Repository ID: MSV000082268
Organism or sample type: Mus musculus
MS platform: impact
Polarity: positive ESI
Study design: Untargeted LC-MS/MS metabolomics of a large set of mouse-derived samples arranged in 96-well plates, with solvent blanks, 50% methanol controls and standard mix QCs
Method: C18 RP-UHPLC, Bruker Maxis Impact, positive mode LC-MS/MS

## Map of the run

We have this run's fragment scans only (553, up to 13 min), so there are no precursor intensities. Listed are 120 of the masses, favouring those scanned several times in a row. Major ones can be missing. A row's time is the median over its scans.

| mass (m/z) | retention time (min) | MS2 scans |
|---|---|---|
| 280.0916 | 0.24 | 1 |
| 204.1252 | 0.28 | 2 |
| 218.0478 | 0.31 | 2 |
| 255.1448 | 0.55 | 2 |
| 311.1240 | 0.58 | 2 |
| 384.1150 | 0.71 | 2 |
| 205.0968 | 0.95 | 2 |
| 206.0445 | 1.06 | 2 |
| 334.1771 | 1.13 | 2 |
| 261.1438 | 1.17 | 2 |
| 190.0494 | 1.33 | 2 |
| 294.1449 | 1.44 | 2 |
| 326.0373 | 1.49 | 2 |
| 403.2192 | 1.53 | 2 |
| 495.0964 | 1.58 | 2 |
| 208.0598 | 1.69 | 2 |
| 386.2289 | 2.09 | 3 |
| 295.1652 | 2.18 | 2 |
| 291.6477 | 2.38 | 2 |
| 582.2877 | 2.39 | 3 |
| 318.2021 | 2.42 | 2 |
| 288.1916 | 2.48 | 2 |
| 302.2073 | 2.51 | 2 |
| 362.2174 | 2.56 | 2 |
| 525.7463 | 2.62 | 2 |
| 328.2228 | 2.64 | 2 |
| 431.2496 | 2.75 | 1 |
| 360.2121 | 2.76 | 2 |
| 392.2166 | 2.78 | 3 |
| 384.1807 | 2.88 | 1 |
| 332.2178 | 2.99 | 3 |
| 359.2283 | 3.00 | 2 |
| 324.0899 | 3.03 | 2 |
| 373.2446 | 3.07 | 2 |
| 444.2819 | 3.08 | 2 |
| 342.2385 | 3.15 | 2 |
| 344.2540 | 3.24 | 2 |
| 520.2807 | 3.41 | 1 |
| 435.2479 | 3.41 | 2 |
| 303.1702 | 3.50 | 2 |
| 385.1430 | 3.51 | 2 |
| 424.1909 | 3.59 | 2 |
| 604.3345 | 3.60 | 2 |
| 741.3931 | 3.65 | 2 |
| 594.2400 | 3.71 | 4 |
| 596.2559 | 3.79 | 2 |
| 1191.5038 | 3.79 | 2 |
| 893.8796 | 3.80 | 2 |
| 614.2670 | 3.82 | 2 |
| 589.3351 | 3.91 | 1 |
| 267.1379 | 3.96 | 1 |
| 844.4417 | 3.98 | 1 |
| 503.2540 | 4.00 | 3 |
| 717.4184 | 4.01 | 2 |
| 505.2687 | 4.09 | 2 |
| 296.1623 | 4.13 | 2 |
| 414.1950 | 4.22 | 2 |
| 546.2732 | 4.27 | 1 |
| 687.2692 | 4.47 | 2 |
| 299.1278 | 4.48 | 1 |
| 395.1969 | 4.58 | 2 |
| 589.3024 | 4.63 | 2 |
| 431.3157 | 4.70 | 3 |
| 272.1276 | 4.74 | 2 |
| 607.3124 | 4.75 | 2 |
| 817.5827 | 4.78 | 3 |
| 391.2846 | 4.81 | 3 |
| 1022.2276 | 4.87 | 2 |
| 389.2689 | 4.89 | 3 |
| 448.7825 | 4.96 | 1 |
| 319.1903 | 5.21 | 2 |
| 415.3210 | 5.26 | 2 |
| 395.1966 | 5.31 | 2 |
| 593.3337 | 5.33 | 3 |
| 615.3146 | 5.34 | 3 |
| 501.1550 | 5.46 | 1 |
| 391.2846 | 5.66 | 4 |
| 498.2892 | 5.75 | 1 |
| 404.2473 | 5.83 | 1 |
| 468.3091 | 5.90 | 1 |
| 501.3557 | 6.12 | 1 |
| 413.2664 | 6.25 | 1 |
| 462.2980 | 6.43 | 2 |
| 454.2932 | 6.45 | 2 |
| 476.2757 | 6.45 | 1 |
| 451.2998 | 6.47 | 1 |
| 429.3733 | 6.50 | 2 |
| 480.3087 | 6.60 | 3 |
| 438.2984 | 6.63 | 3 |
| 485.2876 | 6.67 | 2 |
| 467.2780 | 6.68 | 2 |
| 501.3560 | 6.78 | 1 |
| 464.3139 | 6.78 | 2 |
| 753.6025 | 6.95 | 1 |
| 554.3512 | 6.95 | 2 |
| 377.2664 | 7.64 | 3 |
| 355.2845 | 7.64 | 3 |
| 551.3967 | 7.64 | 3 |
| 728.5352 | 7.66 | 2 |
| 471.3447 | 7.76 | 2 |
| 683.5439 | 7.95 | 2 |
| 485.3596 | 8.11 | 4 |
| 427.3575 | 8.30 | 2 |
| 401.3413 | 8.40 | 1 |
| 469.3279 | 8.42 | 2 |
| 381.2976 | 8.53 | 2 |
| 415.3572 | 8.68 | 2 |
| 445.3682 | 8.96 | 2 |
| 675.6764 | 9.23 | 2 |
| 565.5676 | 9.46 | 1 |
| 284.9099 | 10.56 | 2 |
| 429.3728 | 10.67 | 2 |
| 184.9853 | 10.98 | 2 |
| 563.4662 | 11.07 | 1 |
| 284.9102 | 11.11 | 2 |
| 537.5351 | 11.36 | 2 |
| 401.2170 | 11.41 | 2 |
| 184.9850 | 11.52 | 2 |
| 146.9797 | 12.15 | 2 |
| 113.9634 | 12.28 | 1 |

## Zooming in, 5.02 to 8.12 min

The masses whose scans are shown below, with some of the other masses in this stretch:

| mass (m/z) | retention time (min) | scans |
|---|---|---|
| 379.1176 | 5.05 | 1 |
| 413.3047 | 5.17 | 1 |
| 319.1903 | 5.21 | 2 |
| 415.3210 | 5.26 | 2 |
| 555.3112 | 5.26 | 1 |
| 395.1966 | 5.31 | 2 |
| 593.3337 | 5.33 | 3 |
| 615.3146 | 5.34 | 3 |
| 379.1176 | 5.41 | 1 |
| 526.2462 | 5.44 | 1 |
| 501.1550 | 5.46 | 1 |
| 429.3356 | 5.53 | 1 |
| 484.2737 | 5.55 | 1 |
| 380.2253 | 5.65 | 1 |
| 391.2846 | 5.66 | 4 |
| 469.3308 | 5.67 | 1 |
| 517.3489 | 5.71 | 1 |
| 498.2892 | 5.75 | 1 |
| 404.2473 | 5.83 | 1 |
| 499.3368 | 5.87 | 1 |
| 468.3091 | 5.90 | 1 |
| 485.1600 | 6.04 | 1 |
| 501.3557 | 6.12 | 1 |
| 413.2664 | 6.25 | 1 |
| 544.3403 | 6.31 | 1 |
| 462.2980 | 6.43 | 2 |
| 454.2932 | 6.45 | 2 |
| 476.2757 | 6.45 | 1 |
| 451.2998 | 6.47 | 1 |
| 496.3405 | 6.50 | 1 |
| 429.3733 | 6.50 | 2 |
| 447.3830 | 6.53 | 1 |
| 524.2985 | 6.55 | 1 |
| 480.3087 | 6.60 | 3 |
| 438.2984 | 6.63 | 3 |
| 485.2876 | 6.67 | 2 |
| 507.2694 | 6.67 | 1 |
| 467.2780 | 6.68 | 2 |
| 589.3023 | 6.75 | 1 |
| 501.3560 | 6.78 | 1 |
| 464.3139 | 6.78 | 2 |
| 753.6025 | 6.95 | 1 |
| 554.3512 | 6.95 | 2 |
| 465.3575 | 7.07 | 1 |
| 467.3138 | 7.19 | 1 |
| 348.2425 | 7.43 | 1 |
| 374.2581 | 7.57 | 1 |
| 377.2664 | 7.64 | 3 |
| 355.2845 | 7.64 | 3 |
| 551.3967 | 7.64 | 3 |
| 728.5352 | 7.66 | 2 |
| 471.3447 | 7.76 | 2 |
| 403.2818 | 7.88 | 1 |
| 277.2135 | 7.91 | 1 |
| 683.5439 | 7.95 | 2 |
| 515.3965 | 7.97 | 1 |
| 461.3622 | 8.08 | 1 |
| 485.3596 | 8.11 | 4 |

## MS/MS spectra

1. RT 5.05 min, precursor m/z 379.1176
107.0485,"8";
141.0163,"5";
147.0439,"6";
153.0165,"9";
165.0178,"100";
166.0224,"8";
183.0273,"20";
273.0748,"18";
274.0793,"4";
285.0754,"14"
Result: Ion C22H19O6+, likely [M+H]+ of C22H18O6; structure open. Estimated probability 0.98.
Structure candidates for C22H18O6 [M+H]+, most likely first: Phelligrin A, O=C1CC(c2ccc(O)cc2)Oc2cc(O)c(Cc3ccccc3O)c(O)c21: 0.13; O=C1CC(c2ccc(O)cc2)Oc2c(Cc3ccccc3O)c(O)cc(O)c21 (in silico): 0.04; not listed: 0.83
Peak assignments: 107.0485 = C7H7O+; 147.0439 = C9H7O2+; 165.0178 = C8H5O4+; 273.0748 = C15H13O5+; 285.0754 = C16H13O5+ (loss of C6H6O)

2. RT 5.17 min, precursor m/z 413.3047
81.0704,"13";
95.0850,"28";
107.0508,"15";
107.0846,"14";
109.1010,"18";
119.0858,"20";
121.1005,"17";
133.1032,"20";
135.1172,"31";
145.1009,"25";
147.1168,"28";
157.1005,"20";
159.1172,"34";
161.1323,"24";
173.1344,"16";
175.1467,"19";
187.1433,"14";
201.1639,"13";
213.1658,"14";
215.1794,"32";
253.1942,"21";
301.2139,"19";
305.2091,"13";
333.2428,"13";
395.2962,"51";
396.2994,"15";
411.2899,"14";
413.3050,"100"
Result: Composition C27H41O3+; not identified further. Estimated probability 0.97.
Peak assignments: 81.0704 = C6H9+; 95.0850 = C7H11+; 107.0846 = C8H11+; 109.1010 = C8H13+; 119.0858 = C9H11+; 121.1005 = C9H13+; 135.1172 = C10H15+; 145.1009 = C11H13+; 147.1168 = C11H15+; 157.1005 = C12H13+; 159.1172 = C12H15+; 161.1323 = C12H17+; 201.1639 = C15H21+; 215.1794 = C16H23+; 253.1942 = C19H25+; 333.2428 = C21H33O3+ (loss of C6H8); 413.3050 = C27H41O3+ precursor

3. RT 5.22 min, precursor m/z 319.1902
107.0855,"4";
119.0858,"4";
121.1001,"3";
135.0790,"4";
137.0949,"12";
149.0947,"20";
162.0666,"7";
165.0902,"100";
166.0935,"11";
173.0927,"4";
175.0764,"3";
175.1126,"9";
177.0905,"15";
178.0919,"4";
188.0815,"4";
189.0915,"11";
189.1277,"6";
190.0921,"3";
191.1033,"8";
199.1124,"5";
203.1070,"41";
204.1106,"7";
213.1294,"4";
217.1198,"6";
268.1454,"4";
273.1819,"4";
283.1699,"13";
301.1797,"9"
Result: Ion C19H27O4+, likely [M+H]+ of C19H26O4; structure open. Estimated probability 0.95.
Peak assignments: 137.0949 = C9H13O+; 165.0902 = C10H13O2+; 177.0905 = C11H13O2+; 189.0915 = C12H13O2+; 189.1277 = C13H17O+; 203.1070 = C13H15O2+; 283.1699 = C19H23O2+ (loss of 2 H2O); 301.1797 = C19H25O3+ (loss of H2O)

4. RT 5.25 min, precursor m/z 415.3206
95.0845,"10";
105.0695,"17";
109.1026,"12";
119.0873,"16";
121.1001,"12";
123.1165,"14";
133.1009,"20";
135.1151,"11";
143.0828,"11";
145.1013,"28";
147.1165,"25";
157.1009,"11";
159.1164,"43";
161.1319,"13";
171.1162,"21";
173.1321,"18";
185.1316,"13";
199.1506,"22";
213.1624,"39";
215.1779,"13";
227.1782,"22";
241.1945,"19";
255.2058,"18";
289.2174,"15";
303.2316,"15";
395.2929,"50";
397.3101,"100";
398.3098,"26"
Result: Neutral formula C27H46O5 ([M+H-2H2O]+); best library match trihydroxycholestanoic acid, SMILES CC(CCCC(C)C1CCC2C3C(O)CC4CC(O)CCC4(C)C3CC(O)C12C)C(=O)O.
Peak assignments: 95.0845 = C7H11+; 105.0695 = C8H9+; 121.1001 = C9H13+; 123.1165 = C9H15+; 133.1009 = C10H13+; 145.1013 = C11H13+; 147.1165 = C11H15+; 157.1009 = C12H13+; 159.1164 = C12H15+; 161.1319 = C12H17+; 171.1162 = C13H15+; 173.1321 = C13H17+; 185.1316 = C14H17+; 227.1782 = C17H23+; 241.1945 = C18H25+; 303.2316 = C20H31O2+; 397.3101 = C27H41O2+ (loss of H2O)

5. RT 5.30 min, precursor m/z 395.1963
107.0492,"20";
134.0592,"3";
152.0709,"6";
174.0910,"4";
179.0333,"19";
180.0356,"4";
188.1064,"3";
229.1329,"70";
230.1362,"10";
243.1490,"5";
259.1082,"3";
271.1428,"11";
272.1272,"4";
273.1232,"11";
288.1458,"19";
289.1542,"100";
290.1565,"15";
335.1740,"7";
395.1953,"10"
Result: Ion C23H27N2O4+, likely [M+H]+ of C23H26N2O4; structure open. Estimated probability 0.93.
Peak assignments: 107.0492 = C7H7O+; 152.0709 = C8H10NO2+; 179.0333 = C9H7O4+; 229.1329 = C14H17N2O+; 243.1490 = C15H19N2O+; 271.1428 = C16H19N2O2+; 273.1232 = C15H17N2O3+; 288.1458 = C16H20N2O3+•; 289.1542 = C16H21N2O3+; 335.1740 = C21H23N2O2+ (loss of C2H4O2); 395.1953 = C23H27N2O4+ precursor

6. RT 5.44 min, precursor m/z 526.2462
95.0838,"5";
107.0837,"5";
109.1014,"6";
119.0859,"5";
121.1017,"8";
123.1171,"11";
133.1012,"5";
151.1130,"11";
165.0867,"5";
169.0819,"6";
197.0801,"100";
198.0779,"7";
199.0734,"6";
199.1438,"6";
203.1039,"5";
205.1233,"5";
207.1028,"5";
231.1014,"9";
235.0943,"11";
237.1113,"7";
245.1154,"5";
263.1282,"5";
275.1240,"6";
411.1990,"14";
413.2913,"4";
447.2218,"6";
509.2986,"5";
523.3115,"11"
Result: Low-mass fragments fit 133.1012 C10H13+, 123.1171 C9H15+, 121.1017 C9H13+, 109.1014 C8H13+.

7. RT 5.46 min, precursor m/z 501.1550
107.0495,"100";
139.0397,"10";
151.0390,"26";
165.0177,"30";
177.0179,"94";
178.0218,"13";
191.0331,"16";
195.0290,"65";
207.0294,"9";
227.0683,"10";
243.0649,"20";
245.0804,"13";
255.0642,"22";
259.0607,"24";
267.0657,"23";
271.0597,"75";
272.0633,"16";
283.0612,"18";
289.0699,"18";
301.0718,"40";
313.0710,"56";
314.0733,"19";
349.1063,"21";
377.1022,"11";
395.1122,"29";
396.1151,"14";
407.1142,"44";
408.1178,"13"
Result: Ion C29H25O8+, likely [M+H]+ of C29H24O8; structure open. Estimated probability 0.95. Class: Diarylheptanoids.
Structure candidates for C29H24O8 [M+H]+, most likely first: gericudranin D, O=C1c2c(O)c(Cc3ccc(O)cc3)c(O)c(Cc3ccc(O)cc3)c2OC(c2ccc(O)cc2)C1O: 0.13; not listed: 0.87
Peak assignments: 107.0495 = C7H7O+; 139.0397 = C7H7O3+; 151.0390 = C8H7O3+; 165.0177 = C8H5O4+; 177.0179 = C9H5O4+; 191.0331 = C10H7O4+; 195.0290 = C9H7O5+; 207.0294 = C10H7O5+; 243.0649 = C14H11O4+; 245.0804 = C14H13O4+; 255.0642 = C15H11O4+; 259.0607 = C14H11O5+; 267.0657 = C16H11O4+; 271.0597 = C15H11O5+; 289.0699 = C15H13O6+; 313.0710 = C17H13O6+; 349.1063 = C21H17O5+; 377.1022 = C22H17O6+; 395.1122 = C22H19O7+

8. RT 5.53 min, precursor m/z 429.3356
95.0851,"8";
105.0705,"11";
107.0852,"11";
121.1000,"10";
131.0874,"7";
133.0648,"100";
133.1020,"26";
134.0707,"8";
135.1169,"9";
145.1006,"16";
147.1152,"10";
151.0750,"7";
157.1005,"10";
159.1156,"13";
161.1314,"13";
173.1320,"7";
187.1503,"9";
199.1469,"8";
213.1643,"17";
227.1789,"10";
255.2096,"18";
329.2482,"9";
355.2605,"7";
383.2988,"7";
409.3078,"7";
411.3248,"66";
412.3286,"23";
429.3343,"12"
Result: Composition C28H45O3+; not identified further. Estimated probability 0.96.
Peak assignments: 95.0851 = C7H11+; 105.0705 = C8H9+; 107.0852 = C8H11+; 121.1000 = C9H13+; 133.0648 = C9H9O+; 135.1169 = C10H15+; 145.1006 = C11H13+; 151.0750 = C9H11O2+; 157.1005 = C12H13+; 161.1314 = C12H17+; 173.1320 = C13H17+; 199.1469 = C15H19+; 213.1643 = C16H21+; 227.1789 = C17H23+; 255.2096 = C19H27+; 329.2482 = C22H33O2+; 411.3248 = C28H43O2+ (loss of H2O); 429.3343 = C28H45O3+ precursor

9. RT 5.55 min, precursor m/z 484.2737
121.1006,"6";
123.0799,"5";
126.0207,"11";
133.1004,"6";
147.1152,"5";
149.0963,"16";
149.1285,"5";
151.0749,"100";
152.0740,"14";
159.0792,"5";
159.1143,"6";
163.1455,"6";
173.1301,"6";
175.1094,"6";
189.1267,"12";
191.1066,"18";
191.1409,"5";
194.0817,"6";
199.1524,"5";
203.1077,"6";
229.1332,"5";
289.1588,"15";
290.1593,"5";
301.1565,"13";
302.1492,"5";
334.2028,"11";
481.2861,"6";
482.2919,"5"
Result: Ion C25H42NO6S+, likely [M+H]+ of C25H41NO6S; structure open. Estimated probability 0.90. Class: Prenol lipids.
Structure candidates for C25H41NO6S [M+H]+, most likely first: Cc1c(O)cc2c(c1C)OC(C)(CCCC(C)CCCC(C)C(=O)NCCS(=O)(=O)O)CC2 (in silico): 0.17; not listed: 0.83
Peak assignments: 121.1006 = C9H13+; 123.0799 = C8H11O+; 133.1004 = C10H13+; 149.0963 = C10H13O+; 151.0749 = C9H11O2+; 152.0740 = C5H14NO2S+; 159.0792 = C11H11O+; 189.1267 = C13H17O+; 191.1066 = C12H15O2+; 194.0817 = C10H12NO3+; 334.2028 = C16H32NO4S+

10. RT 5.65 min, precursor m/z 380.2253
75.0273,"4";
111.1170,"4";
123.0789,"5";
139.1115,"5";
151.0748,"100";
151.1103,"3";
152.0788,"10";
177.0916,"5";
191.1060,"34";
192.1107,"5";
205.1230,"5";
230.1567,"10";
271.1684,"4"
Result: Ion C21H34NO3S+, likely [M+H]+ of C21H33NO3S; structure open. Estimated probability 0.91.
Structure candidates for C21H33NO3S [M+H]+, most likely first: CSCCNC(=O)C(C)CCCC1(C)CCc2cc(O)c(C)c(C)c2O1 (in silico): 0.20; not listed: 0.80
Peak assignments: 139.1115 = C9H15O+; 151.0748 = C9H11O2+; 177.0916 = C11H13O2+; 191.1060 = C12H15O2+; 230.1567 = C12H24NOS+; 271.1684 = C18H23O2+

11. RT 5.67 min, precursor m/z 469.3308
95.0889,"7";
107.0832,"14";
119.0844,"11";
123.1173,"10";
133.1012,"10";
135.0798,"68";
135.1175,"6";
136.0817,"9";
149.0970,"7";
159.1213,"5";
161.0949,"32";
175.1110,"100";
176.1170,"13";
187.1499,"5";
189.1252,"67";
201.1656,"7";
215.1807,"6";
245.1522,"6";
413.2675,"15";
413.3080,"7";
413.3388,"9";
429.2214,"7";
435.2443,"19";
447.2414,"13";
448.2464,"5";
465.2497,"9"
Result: Composition C30H45O4+; not identified further. Estimated probability 0.92.
Peak assignments: 119.0844 = C9H11+; 123.1173 = C9H15+; 133.1012 = C10H13+; 135.0798 = C9H11O+; 135.1175 = C10H15+; 161.0949 = C11H13O+; 175.1110 = C12H15O+; 245.1522 = C16H21O2+; 413.2675 = C26H37O4+ (loss of C4H8); 413.3388 = C28H45O2+ (loss of C2O2)

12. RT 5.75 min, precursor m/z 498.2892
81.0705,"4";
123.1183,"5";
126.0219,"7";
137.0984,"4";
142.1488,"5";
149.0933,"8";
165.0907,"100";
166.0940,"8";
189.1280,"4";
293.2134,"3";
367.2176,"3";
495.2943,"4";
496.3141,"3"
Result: Composition C26H44NO6S+; not identified further. Estimated probability 0.99.
Peak assignments: 81.0705 = C6H9+; 126.0219 = C2H8NO3S+; 165.0907 = C10H13O2+

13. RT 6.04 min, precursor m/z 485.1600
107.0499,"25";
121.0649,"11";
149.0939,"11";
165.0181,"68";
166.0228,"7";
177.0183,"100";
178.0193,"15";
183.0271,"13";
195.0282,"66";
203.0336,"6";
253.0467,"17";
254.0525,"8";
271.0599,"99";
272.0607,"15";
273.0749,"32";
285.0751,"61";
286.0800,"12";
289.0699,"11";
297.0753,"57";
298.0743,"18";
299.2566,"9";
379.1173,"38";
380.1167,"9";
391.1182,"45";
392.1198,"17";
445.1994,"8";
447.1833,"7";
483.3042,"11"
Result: Ion C29H25O7+, likely [M+H]+ of C29H24O7; structure open. Estimated probability 0.93.
Peak assignments: 107.0499 = C7H7O+; 121.0649 = C8H9O+; 165.0181 = C8H5O4+; 177.0183 = C9H5O4+; 195.0282 = C9H7O5+; 203.0336 = C11H7O4+; 271.0599 = C15H11O5+; 273.0749 = C15H13O5+; 285.0751 = C16H13O5+; 289.0699 = C15H13O6+; 297.0753 = C17H13O5+; 379.1173 = C22H19O6+; 391.1182 = C23H19O6+ (loss of C6H6O)

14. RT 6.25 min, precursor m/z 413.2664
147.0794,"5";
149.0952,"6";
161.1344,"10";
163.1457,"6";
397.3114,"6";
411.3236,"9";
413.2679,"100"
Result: Ion formula probably C24H38NaO4+. A better scan would help confirm this.

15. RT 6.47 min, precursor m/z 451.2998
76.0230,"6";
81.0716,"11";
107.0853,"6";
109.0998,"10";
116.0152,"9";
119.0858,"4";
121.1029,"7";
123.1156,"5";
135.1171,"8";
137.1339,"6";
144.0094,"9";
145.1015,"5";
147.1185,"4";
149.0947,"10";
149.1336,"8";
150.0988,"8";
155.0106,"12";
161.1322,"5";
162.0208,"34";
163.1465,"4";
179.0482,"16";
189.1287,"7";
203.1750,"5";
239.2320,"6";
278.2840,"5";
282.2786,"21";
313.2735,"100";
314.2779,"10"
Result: Low-mass fragments fit 161.1322 C12H17+, 145.1015 C11H13+, 135.1171 C10H15+, 107.0853 C8H11+.

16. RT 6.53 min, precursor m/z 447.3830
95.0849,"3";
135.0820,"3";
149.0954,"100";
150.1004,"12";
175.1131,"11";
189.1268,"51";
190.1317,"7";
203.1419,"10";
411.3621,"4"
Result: Ion C29H51O3+, likely [M+H]+ of C29H50O3; structure open. Estimated probability 0.96.
Structure candidates for C29H50O3 [M+H]+, most likely first: 13-hydroxy-alpha-tocopherol, Cc1c(C)c2c(c(C)c1O)CCC(C)(CCCC(C)CCCC(C)CCCC(C)CO)O2: 0.07; Cc1c(C)c2c(c(C)c1O)CCC(C)(CCCC(C)CCCC(C)CCCC(C)(C)O)O2: 0.05; Tocopherylquinone, CC1=C(C)C(=O)C(CCC(C)(O)CCCC(C)CCCC(C)CCCC(C)C)=C(C)C1=O: 0.03; not listed: 0.85
Peak assignments: 149.0954 = C10H13O+; 189.1268 = C13H17O+; 203.1419 = C14H19O+

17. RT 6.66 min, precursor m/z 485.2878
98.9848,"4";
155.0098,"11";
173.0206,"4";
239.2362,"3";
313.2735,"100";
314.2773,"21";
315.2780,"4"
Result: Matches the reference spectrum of LPG 16:0: C22H45O9P, ion [M+H]+.
Peak assignments: 155.0098 = C3H8O5P+; 173.0206 = C3H10O6P+; 239.2362 = C16H31O+; 313.2735 = C19H37O3+

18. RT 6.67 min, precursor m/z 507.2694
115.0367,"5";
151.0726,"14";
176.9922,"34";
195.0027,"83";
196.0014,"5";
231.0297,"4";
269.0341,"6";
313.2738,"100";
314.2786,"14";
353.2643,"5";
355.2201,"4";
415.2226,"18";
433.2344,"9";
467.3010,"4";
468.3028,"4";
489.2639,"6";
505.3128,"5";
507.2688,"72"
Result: Appears at about the same time as scan 17, and the two masses fit one molecule, C22H45O9P, as [M+H]+ there and [M+Na]+ here. Lipid LPG 16:0 (C22H45O9P, [M+Na]+); chains and positions are not fixed. Estimated probability 0.90.
Peak assignments: 115.0367 = C3H8NaO3+; 151.0726 = C7H12NaO2+; 176.9922 = C3H7NaO5P+; 195.0027 = C3H9NaO6P+; 313.2738 = C19H37O3+; 353.2643 = C19H38NaO4+; 433.2344 = C21H38O7P+; 507.2688 = C22H45NaO9P+ precursor

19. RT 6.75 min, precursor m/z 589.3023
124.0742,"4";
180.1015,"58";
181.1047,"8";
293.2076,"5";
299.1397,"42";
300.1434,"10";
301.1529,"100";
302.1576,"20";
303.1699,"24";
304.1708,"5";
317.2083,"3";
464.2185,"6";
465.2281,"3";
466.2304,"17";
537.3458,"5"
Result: Ion C33H41N4O6+, likely [M+H]+ of C33H40N4O6; structure open. Estimated probability 0.98.
Peak assignments: 180.1015 = C10H14NO2+; 293.2076 = C13H29N2O5+; 299.1397 = C17H19N2O3+; 301.1529 = C17H21N2O3+; 303.1699 = C17H23N2O3+; 464.2185 = C26H30N3O5+

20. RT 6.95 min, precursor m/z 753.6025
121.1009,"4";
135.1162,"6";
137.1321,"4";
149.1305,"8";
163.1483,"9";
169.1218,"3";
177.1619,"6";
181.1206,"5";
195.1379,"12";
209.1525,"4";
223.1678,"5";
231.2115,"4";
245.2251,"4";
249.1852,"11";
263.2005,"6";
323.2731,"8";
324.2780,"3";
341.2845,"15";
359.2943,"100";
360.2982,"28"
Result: Composition C48H81O6+; not identified further. Estimated probability 1.00.
Peak assignments: 135.1162 = C10H15+; 137.1321 = C10H17+; 163.1483 = C12H19+; 195.1379 = C12H19O2+; 209.1525 = C13H21O2+; 223.1678 = C14H23O2+; 249.1852 = C16H25O2+; 263.2005 = C17H27O2+; 323.2731 = C24H35+; 341.2845 = C24H37O+; 359.2943 = C24H39O2+

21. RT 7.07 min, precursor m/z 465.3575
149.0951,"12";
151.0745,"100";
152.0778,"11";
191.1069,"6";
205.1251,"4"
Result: Ion formula probably C28H49O5+. This ion alone may not settle the call. Estimated probability 0.62.
Peak assignments: 149.0951 = C10H13O+; 151.0745 = C9H11O2+; 191.1069 = C12H15O2+

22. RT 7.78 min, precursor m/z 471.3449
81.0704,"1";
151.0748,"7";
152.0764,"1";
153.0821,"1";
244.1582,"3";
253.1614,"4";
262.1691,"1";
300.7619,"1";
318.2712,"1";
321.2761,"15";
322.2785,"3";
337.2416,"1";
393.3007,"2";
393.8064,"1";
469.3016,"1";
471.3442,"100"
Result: Ion formula probably C28H48NaO4+. A better scan would help confirm this. Estimated probability 0.81.
Peak assignments: 81.0704 = C6H9+; 151.0748 = C9H11O2+; 321.2761 = C19H38NaO2+; 393.3007 = C24H41O4+ (loss of C4H7Na); 471.3442 = C28H48NaO4+ precursor

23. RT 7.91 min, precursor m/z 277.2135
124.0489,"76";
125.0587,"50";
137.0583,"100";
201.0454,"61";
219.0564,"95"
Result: Composition C16H30NaO2+; not identified further. This ion alone may not settle the call.

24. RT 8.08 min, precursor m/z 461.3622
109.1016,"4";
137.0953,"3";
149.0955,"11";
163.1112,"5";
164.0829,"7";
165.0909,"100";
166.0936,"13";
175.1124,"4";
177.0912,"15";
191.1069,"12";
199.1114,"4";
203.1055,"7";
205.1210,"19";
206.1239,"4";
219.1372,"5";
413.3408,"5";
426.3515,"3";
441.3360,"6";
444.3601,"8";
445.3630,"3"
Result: Ion C29H49O4+, likely [M+H]+ of C29H48O4; structure open. Estimated probability 0.88.
Peak assignments: 109.1016 = C8H13+; 149.0955 = C10H13O+; 163.1112 = C11H15O+; 165.0909 = C10H13O2+; 177.0912 = C11H13O2+; 191.1069 = C12H15O2+; 199.1114 = C14H15O+; 203.1055 = C13H15O2+; 219.1372 = C14H19O2+; 413.3408 = C28H45O2+ (loss of CH4O2)

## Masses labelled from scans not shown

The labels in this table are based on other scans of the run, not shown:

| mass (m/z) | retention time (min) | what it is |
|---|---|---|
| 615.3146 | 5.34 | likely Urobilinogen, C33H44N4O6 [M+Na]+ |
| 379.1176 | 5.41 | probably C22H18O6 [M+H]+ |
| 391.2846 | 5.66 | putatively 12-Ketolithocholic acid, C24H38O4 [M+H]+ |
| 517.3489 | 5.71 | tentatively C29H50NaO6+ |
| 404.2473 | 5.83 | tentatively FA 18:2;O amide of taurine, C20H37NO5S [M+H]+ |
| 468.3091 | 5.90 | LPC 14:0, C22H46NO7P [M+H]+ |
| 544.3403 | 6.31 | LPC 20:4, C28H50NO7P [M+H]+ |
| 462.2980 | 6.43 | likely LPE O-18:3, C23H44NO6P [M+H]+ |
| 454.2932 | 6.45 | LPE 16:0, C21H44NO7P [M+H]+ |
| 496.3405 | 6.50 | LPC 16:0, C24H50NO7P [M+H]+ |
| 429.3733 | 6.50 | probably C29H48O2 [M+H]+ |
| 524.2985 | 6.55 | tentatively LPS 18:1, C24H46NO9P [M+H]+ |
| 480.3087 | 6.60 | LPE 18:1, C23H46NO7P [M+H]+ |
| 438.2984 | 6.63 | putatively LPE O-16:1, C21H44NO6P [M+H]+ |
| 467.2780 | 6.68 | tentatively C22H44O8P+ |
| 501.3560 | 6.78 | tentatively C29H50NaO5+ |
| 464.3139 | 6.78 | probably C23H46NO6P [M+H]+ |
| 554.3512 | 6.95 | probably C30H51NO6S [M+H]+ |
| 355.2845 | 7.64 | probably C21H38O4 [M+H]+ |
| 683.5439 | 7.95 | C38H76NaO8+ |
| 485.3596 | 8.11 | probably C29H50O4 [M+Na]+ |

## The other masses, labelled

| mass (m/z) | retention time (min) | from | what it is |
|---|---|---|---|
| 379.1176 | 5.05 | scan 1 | probably C22H18O6 [M+H]+ |
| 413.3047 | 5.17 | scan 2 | C27H41O3+ |
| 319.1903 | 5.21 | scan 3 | probably C19H26O4 [M+H]+ |
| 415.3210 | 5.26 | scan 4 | putatively trihydroxycholestanoic acid, C27H46O5 [M+H-2H2O]+ |
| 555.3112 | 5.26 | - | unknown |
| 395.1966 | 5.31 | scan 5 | probably C23H26N2O4 [M+H]+ |
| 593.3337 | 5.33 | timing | probably [M+H]+ of the molecule that gives 615.3146 (likely Urobilinogen) |
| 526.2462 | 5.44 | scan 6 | unknown |
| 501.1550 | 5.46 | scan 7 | probably C29H24O8 [M+H]+ |
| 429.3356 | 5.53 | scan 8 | C28H45O3+ |
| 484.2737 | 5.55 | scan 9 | probably C25H41NO6S [M+H]+ |
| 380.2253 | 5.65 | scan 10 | probably C21H33NO3S [M+H]+ |
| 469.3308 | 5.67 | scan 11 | C30H45O4+ |
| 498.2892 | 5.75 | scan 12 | C26H44NO6S+ |
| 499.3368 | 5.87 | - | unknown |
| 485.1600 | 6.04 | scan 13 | probably C29H24O7 [M+H]+ |
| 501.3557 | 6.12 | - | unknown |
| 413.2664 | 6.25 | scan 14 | tentatively C24H38NaO4+ |
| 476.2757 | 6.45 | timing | probably [M+Na]+ of the molecule that gives 454.2932 (LPE 16:0) |
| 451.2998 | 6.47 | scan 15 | unknown |
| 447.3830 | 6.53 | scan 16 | probably C29H50O3 [M+H]+ |
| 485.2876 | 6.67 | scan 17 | putatively LPG 16:0, C22H45O9P [M+H]+ |
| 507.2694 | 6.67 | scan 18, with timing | probably [M+Na]+ of the molecule that gives 485.2876 (putatively LPG 16:0) |
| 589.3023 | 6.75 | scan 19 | probably C33H40N4O6 [M+H]+ |
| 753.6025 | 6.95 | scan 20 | C48H81O6+ |
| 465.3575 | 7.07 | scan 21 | tentatively C28H49O5+ |
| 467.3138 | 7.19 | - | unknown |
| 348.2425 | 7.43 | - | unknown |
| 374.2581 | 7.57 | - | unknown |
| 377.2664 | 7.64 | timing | probably [M+Na]+ of the molecule that gives 355.2845 (C21H38O4) |
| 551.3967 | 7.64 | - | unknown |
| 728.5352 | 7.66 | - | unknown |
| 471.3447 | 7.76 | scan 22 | tentatively C28H48NaO4+ |
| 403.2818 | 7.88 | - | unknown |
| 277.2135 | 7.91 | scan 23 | probably C16H30NaO2+ |
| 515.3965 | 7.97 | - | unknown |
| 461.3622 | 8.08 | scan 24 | probably C29H48O4 [M+H]+ |

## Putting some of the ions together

- At 5.34 min, 2 masses probably come from one molecule, likely Urobilinogen (C33H44N4O6): 615.3146 [M+Na]+ and 593.3337 [M+H]+.
- At 6.45 min, 2 masses probably come from one molecule, LPE 16:0 (C21H44NO7P): 454.2932 [M+H]+ and 476.2757 [M+Na]+.
- At 6.67 min, 2 masses probably come from one molecule, putatively LPG 16:0 (C22H45O9P): 485.2876 [M+H]+ and 507.2694 [M+Na]+.
- At 7.64 min, 2 masses probably come from one molecule, C21H38O4: 355.2845 [M+H]+ and 377.2664 [M+Na]+.